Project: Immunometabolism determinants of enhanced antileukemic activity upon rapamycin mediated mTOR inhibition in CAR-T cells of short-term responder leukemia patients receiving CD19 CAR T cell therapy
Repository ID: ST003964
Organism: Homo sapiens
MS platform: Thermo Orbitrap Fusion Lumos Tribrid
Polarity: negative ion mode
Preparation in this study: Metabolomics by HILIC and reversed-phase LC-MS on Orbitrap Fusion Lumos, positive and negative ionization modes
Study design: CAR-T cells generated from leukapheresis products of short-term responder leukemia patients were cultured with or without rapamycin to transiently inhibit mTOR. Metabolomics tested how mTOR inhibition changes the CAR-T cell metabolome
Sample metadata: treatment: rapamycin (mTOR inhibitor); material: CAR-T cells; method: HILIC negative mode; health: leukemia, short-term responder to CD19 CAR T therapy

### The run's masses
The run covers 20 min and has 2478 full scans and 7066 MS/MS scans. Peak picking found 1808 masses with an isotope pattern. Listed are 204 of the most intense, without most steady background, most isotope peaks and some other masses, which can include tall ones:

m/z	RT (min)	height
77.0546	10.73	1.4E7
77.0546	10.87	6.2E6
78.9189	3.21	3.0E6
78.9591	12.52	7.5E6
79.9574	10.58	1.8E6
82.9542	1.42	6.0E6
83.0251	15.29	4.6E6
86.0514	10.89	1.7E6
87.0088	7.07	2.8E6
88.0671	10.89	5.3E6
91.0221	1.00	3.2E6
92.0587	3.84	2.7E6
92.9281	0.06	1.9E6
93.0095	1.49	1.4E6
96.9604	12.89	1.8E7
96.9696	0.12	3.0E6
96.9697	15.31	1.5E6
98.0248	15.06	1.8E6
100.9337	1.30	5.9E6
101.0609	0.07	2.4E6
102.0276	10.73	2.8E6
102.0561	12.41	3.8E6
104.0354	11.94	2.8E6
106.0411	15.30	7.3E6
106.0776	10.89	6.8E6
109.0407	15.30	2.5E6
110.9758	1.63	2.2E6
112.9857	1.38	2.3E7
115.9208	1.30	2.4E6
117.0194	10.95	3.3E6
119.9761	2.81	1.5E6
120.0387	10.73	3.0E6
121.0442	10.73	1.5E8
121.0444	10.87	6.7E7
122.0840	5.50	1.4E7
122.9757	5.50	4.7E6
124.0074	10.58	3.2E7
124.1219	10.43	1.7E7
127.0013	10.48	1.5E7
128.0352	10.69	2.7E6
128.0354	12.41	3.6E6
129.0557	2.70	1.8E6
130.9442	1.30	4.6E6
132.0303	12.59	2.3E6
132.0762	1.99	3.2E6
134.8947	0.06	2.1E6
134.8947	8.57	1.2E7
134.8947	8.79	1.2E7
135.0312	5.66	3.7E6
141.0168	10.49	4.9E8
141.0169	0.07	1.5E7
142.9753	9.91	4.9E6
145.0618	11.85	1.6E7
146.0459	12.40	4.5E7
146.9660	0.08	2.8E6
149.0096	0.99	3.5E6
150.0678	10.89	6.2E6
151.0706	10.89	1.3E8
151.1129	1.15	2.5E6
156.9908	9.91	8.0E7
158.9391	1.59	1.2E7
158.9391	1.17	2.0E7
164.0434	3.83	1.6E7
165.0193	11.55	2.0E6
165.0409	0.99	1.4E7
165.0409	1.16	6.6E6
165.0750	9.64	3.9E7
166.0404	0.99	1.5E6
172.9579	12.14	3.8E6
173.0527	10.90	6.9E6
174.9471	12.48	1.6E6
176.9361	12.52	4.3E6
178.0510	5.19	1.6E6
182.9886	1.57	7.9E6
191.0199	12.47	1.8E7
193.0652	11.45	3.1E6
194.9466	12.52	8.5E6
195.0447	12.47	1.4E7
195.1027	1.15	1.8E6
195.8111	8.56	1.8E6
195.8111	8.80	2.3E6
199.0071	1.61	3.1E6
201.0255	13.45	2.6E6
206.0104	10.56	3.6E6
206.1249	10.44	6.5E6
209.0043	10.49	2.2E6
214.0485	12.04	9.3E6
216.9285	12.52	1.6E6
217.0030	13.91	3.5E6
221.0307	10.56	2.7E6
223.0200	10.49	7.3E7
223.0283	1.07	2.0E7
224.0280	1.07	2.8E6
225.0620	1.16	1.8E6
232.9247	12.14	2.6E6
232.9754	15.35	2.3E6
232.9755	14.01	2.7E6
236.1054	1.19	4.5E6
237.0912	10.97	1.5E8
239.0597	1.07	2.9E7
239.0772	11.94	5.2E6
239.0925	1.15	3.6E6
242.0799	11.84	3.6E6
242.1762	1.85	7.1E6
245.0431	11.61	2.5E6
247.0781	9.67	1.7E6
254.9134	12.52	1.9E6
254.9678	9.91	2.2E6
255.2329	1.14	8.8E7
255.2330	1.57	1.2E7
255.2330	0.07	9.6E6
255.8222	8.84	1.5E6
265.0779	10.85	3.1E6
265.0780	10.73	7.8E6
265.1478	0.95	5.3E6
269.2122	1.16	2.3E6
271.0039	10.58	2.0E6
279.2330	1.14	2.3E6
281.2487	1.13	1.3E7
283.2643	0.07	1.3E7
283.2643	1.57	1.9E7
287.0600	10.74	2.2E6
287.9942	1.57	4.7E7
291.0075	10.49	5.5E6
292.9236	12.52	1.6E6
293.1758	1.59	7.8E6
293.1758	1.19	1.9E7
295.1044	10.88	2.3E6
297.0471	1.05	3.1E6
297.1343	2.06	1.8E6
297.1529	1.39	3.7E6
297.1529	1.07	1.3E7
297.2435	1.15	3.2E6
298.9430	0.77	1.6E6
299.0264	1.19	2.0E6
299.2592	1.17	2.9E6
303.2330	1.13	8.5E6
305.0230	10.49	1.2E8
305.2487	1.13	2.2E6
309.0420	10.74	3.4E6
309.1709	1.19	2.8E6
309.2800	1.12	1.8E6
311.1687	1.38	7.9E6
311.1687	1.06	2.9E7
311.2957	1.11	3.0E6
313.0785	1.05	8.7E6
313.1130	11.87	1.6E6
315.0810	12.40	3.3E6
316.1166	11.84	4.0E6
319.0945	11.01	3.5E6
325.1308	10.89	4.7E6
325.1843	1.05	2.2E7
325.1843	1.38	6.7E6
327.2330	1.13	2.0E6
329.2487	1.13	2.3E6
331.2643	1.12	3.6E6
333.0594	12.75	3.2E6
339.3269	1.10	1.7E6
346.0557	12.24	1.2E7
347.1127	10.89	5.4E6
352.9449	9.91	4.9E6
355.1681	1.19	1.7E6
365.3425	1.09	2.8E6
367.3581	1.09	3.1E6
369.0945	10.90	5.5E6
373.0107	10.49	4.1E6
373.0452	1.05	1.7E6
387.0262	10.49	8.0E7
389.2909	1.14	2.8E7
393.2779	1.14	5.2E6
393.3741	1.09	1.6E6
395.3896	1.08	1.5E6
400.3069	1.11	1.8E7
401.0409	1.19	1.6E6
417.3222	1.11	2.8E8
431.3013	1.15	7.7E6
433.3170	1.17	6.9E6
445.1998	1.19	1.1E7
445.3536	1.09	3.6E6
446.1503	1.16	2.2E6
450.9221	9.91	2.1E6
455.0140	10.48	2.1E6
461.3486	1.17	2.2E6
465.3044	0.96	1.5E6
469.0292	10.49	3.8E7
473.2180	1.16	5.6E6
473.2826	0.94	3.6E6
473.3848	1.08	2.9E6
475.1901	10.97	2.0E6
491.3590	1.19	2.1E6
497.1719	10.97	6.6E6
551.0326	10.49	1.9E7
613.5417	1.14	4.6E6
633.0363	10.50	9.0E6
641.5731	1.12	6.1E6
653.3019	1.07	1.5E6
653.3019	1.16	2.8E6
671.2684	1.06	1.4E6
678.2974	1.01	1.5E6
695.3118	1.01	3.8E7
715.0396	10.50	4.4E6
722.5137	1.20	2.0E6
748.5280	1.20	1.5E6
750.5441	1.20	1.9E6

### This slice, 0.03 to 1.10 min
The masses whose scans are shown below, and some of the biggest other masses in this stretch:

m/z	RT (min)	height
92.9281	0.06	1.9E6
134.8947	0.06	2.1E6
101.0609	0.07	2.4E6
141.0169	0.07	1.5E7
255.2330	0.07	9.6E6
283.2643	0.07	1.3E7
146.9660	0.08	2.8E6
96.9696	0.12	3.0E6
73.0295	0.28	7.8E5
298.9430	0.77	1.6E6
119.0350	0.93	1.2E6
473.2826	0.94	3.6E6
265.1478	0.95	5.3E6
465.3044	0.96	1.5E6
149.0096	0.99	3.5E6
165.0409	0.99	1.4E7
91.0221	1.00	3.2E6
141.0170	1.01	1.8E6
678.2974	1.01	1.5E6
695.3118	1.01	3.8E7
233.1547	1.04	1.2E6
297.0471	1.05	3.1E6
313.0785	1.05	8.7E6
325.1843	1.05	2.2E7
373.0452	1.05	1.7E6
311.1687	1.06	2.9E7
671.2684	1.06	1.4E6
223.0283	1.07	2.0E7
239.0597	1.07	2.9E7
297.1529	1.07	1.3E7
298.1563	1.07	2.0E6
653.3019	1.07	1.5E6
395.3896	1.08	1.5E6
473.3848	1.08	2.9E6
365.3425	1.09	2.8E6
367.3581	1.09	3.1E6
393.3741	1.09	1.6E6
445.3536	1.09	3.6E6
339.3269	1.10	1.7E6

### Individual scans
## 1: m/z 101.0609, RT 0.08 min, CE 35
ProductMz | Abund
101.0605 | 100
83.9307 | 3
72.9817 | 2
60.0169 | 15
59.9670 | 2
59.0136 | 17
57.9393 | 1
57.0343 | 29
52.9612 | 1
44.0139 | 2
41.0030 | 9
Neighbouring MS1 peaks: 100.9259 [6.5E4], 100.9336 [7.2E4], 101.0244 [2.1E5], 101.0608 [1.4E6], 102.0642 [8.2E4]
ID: Ion C5H9O2-, likely [M-H]- of C5H10O2; structure open. (p = 0.98).
Peak assignments: 41.0030 C2HO- (C3H8O lost) | 57.0343 C3H5O- (C2H4O lost) | 59.0136 C2H3O2- (C3H6 lost) | 101.0605 C5H9O2- precursor
Ranked candidates for C5H10O2 [M-H]-: Pivalic acid, CC(C)(C)C(=O)O, p=0.25 | 2-methylbutanoate, CCC(C)C(=O)O, p=0.09 | isovalerate, CC(C)CC(=O)O, p=0.06 | Propyl acetate, CCCOC(C)=O, p=0.04 | not listed, p=0.56

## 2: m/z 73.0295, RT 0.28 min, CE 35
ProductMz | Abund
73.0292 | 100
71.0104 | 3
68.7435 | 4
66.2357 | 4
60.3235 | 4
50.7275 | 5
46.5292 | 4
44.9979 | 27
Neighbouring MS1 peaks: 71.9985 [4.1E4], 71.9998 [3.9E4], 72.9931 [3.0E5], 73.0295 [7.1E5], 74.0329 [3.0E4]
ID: Composition C3H5O2-; not identified further. (p = 1.00).
Peak assignments: 44.9979 CHO2- (C2H4 lost) | 73.0292 C3H5O2- precursor
Ranked candidates for C3H6O2 [M-H]-: propionate, CCC(=O)O, p=0.06 | Hydroxyacetone, CC(=O)CO, p=0.04 | not listed, p=0.90

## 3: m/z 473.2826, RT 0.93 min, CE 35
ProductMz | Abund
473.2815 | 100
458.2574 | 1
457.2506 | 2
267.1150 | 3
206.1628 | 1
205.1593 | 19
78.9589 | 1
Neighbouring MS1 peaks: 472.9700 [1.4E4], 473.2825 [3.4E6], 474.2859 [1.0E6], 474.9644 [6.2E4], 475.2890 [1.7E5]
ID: Ion C28H42O4P-, likely [M-H]- of C28H43O4P; structure open. (p = 0.97).
Peak assignments: 205.1593 C14H21O- | 267.1150 C14H20O3P- | 457.2506 C27H38O4P- (CH4 lost) | 473.2815 C28H42O4P- precursor
Ranked candidates for C28H43O4P [M-H]-: bis(2,4-ditert-butylphenyl) hydrogen phosphate, CC(C)(C)c1ccc(OP(=O)(O)Oc2ccc(C(C)(C)C)cc2C(C)(C)C)c(C(C)(C)C)c1, p=0.44 | bis(3,5-ditert-butyl-4-hydroxyphenyl)phosphinic acid, CC(C)(C)c1cc(P(=O)(O)c2cc(C(C)(C)C)c(O)c(C(C)(C)C)c2)cc(C(C)(C)C)c1O, p=0.11 | bis(3,5-ditert-butylphenyl) hydrogen phosphate, CC(C)(C)c1cc(OP(=O)(O)Oc2cc(C(C)(C)C)cc(C(C)(C)C)c2)cc(C(C)(C)C)c1, p=0.04 | not listed, p=0.41

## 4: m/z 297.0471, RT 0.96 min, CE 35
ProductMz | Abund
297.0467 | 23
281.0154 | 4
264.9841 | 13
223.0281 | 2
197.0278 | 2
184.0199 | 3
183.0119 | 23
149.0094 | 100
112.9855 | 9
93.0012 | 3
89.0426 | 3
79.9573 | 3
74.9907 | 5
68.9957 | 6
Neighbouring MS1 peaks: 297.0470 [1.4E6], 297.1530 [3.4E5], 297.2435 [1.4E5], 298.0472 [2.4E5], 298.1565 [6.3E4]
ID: Ranked ion formulas (unconfirmed): C10H17O6S2- 0.68. The first would be C10H18O6S2 as [M-H]-. Assuming C10H17O6S2-: peaks explained: 183.0119 C8H7O3S-, 74.9907 C2H3OS-.

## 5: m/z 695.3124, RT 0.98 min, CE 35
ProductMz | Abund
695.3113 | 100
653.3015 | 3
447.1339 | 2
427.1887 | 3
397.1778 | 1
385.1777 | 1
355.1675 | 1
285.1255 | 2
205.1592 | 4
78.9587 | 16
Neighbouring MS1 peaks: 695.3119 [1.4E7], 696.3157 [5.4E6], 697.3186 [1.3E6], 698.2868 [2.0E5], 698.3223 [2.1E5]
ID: Ranked ion formulas (unconfirmed): C35H53O10P2- 0.76; C42H48O7P- 0.13. The first would be C35H54O10P2 as [M-H]-. Assuming C35H53O10P2-: assigned product ions: 653.3015 C33H51O9P2-, 447.1339 C19H29O8P2-, 427.1887 C21H32O7P-, 397.1778 C20H30O6P-, 385.1777 C19H30O6P-, 285.1255 C14H22O4P-, 205.1592 C14H21O-, 78.9587 O3P-. Precursor loses C2H2O to 653.3015.

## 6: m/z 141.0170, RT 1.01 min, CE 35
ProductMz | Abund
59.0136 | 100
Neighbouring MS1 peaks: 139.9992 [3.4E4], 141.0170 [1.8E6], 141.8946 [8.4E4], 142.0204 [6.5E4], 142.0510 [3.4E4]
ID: Probably not a sample metabolite as such: salt cluster ion, C4H6O4Na-. (p = 0.97)

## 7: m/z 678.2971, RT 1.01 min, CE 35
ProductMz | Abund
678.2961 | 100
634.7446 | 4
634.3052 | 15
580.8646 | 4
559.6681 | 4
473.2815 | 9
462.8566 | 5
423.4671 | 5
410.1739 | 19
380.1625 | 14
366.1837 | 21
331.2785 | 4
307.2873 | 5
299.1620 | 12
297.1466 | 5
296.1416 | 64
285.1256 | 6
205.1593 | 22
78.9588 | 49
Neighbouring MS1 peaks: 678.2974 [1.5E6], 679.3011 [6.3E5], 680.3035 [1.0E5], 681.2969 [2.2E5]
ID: Ranked ion formulas (unconfirmed): C41H45NO6P- 0.10. Precursor loses CO2 to 634.3052.

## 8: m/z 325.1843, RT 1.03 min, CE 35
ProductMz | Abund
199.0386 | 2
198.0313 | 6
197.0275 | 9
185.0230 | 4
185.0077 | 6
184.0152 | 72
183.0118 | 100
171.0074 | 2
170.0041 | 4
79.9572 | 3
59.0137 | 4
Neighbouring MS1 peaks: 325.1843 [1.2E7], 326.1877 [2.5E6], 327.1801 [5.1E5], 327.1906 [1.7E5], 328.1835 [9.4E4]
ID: Ion formula probably C18H29O3S-. The call may need more than this one scan. (p = 0.79).
Peak assignments: 183.0118 C8H7O3S- (C10H22 lost) | 197.0275 C9H9O3S- (C9H20 lost)
Ranked candidates for C18H30O3S [M-H]-: 4-dodecan-3-ylbenzenesulfonic acid, CCCCCCCCCC(CC)c1ccc(S(=O)(=O)O)cc1, p=0.12 | 4-dodecan-6-ylbenzenesulfonic acid, CCCCCCC(CCCCC)c1ccc(S(=O)(=O)O)cc1, p=0.09 | 4-dodecan-2-ylbenzenesulfonic acid, CCCCCCCCCCC(C)c1ccc(S(=O)(=O)O)cc1, p=0.05 | Dodecylbenzenesulfonic acid, CCCCCCCCCCCCc1ccc(S(=O)(=O)O)cc1, p=0.04 | not listed, p=0.70

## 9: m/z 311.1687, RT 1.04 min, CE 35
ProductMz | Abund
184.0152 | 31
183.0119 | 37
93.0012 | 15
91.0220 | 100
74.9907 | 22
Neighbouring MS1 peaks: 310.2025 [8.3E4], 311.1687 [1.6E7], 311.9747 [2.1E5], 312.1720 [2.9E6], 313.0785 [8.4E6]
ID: Ion C17H27O3S-, likely [M-H]- of C17H28O3S; structure open. (p = 0.72).
Peak assignments: 74.9907 C2H3OS- | 91.0220 C3H7OS- | 93.0012 C2H5O2S- | 183.0119 C8H7O3S- (C9H20 lost)

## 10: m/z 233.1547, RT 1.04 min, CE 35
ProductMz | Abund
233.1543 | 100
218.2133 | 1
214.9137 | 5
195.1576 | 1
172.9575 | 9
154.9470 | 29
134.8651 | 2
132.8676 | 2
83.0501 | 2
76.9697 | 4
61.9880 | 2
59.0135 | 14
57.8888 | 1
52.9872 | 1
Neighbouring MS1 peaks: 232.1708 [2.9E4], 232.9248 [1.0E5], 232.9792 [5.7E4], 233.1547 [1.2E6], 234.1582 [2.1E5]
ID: Ion formula probably C15H21O2-. Another ion of the same compound would help confirm this.

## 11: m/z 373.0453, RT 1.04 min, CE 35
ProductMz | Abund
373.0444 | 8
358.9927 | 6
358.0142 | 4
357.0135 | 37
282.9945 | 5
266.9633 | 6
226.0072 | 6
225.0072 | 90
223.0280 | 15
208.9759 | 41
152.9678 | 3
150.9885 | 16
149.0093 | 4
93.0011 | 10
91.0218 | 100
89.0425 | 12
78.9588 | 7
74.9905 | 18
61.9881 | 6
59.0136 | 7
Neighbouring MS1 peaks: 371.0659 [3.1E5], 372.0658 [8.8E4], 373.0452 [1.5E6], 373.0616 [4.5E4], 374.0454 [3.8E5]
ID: Ranked ion formulas (unconfirmed): C11H17O12S- 0.11. Small ions: 59.0136 C2H3O2-.

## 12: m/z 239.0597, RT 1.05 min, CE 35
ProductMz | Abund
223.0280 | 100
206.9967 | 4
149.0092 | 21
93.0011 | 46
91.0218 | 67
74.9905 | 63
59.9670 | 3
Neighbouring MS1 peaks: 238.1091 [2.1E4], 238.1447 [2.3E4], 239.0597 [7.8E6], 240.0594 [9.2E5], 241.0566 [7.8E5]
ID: C8H15O6S- fits the precursor's mass; [M-H]- of C8H16O6S. Structure not assigned.
Peak assignments: 74.9905 C2H3OS- (C6H12O5 lost) | 91.0218 C3H7OS- (C5H8O5 lost) | 93.0011 C2H5O2S- (C6H10O4 lost) | 149.0092 C4H5O6- (C4H10S lost) | 223.0280 C7H11O6S- (CH4 lost)

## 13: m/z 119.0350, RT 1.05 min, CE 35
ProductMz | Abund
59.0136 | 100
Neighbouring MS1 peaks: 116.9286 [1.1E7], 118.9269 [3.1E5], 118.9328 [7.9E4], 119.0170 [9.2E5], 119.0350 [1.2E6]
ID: Composition C4H7O4-; not identified further. Another ion of the same compound would help confirm this. (p = 0.98) The spectrum may be mixed.
Peak assignments: 59.0136 C2H3O2- (C2H4O2 lost)

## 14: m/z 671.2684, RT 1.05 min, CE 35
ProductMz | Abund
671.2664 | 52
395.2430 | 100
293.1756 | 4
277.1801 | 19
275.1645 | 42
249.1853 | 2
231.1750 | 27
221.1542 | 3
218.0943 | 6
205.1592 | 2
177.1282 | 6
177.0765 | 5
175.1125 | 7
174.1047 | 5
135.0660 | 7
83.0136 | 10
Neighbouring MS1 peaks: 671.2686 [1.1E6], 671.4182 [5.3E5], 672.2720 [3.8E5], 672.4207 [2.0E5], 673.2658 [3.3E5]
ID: Small ions: 135.0660 C5H11O4-, 83.0136 C4H3O2-.

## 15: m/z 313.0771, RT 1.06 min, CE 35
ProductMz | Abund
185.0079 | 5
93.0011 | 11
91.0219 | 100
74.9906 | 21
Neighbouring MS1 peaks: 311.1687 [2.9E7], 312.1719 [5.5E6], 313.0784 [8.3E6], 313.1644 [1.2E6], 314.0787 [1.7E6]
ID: Ranked ion formulas (unconfirmed): C15H13N4O2S- 0.40.

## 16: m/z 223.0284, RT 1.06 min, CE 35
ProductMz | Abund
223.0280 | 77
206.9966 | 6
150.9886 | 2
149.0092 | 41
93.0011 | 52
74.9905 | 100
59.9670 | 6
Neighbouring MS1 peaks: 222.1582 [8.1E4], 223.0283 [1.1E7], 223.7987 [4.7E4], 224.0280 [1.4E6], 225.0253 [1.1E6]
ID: Appears at about the same time as scan 12, whose fragments include this mass, so it may be a piece broken off in the ion source. Going by this scan only: Level 4: C7H11O6S-.
Peak assignments: 74.9905 C2H3OS- (C5H8O5 lost) | 93.0011 C2H5O2S- (C5H6O4 lost) | 149.0092 C4H5O6- (C3H6S lost) | 206.9966 C6H7O6S- (CH4 lost) | 223.0280 C7H11O6S- precursor

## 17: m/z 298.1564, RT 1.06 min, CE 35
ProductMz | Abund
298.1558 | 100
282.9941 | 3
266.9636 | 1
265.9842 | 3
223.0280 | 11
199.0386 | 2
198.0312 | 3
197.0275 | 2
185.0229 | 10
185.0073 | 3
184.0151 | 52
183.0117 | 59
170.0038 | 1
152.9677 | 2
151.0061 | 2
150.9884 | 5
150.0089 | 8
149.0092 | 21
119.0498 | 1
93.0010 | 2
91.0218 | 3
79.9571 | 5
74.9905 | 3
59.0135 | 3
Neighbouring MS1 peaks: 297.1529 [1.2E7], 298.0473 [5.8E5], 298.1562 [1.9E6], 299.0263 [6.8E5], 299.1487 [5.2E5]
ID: Composition C16H25O3S-; not identified further. The selected precursor is its M+1 isotope peak.

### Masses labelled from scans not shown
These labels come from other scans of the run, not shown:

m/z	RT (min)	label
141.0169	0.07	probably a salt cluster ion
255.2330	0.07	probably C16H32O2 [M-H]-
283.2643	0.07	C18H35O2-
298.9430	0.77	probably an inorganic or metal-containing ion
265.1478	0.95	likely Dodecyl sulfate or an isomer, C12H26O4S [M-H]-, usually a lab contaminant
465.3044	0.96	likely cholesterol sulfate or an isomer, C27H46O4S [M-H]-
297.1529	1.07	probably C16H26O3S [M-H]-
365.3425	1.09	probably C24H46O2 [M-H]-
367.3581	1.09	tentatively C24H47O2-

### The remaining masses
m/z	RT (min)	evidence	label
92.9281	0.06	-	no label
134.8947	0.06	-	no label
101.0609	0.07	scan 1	probably C5H10O2 [M-H]-
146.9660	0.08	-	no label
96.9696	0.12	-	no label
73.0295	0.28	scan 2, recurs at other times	C3H5O2- (perhaps background, or a peak's tail)
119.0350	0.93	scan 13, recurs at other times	probably C4H7O4- (the spectrum may be mixed) (perhaps background, or a peak's tail)
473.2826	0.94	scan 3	probably C28H43O4P [M-H]-
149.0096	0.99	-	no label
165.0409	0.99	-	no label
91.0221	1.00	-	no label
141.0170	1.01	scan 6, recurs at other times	probably a salt cluster ion (perhaps background, or a peak's tail)
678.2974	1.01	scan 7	no label
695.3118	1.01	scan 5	no label
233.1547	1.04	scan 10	tentatively C15H21O2-
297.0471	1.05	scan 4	no label
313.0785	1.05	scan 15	no label
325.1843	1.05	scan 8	tentatively C18H29O3S-
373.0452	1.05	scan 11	no label
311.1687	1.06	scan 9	probably C17H28O3S [M-H]-
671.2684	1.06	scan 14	no label
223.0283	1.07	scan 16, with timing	C7H11O6S-, probably an in-source fragment of the molecule that gives 239.0597 (C8H16O6S)
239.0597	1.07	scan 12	probably C8H16O6S [M-H]-
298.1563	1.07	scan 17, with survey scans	probably an isotope peak of 297.1529
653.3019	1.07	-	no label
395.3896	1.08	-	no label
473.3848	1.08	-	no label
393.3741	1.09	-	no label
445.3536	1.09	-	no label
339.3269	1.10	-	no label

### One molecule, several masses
- At 1.07 min, 2 masses probably come from one molecule, C8H16O6S: 239.0597 [M-H]- and 223.0283 fragment.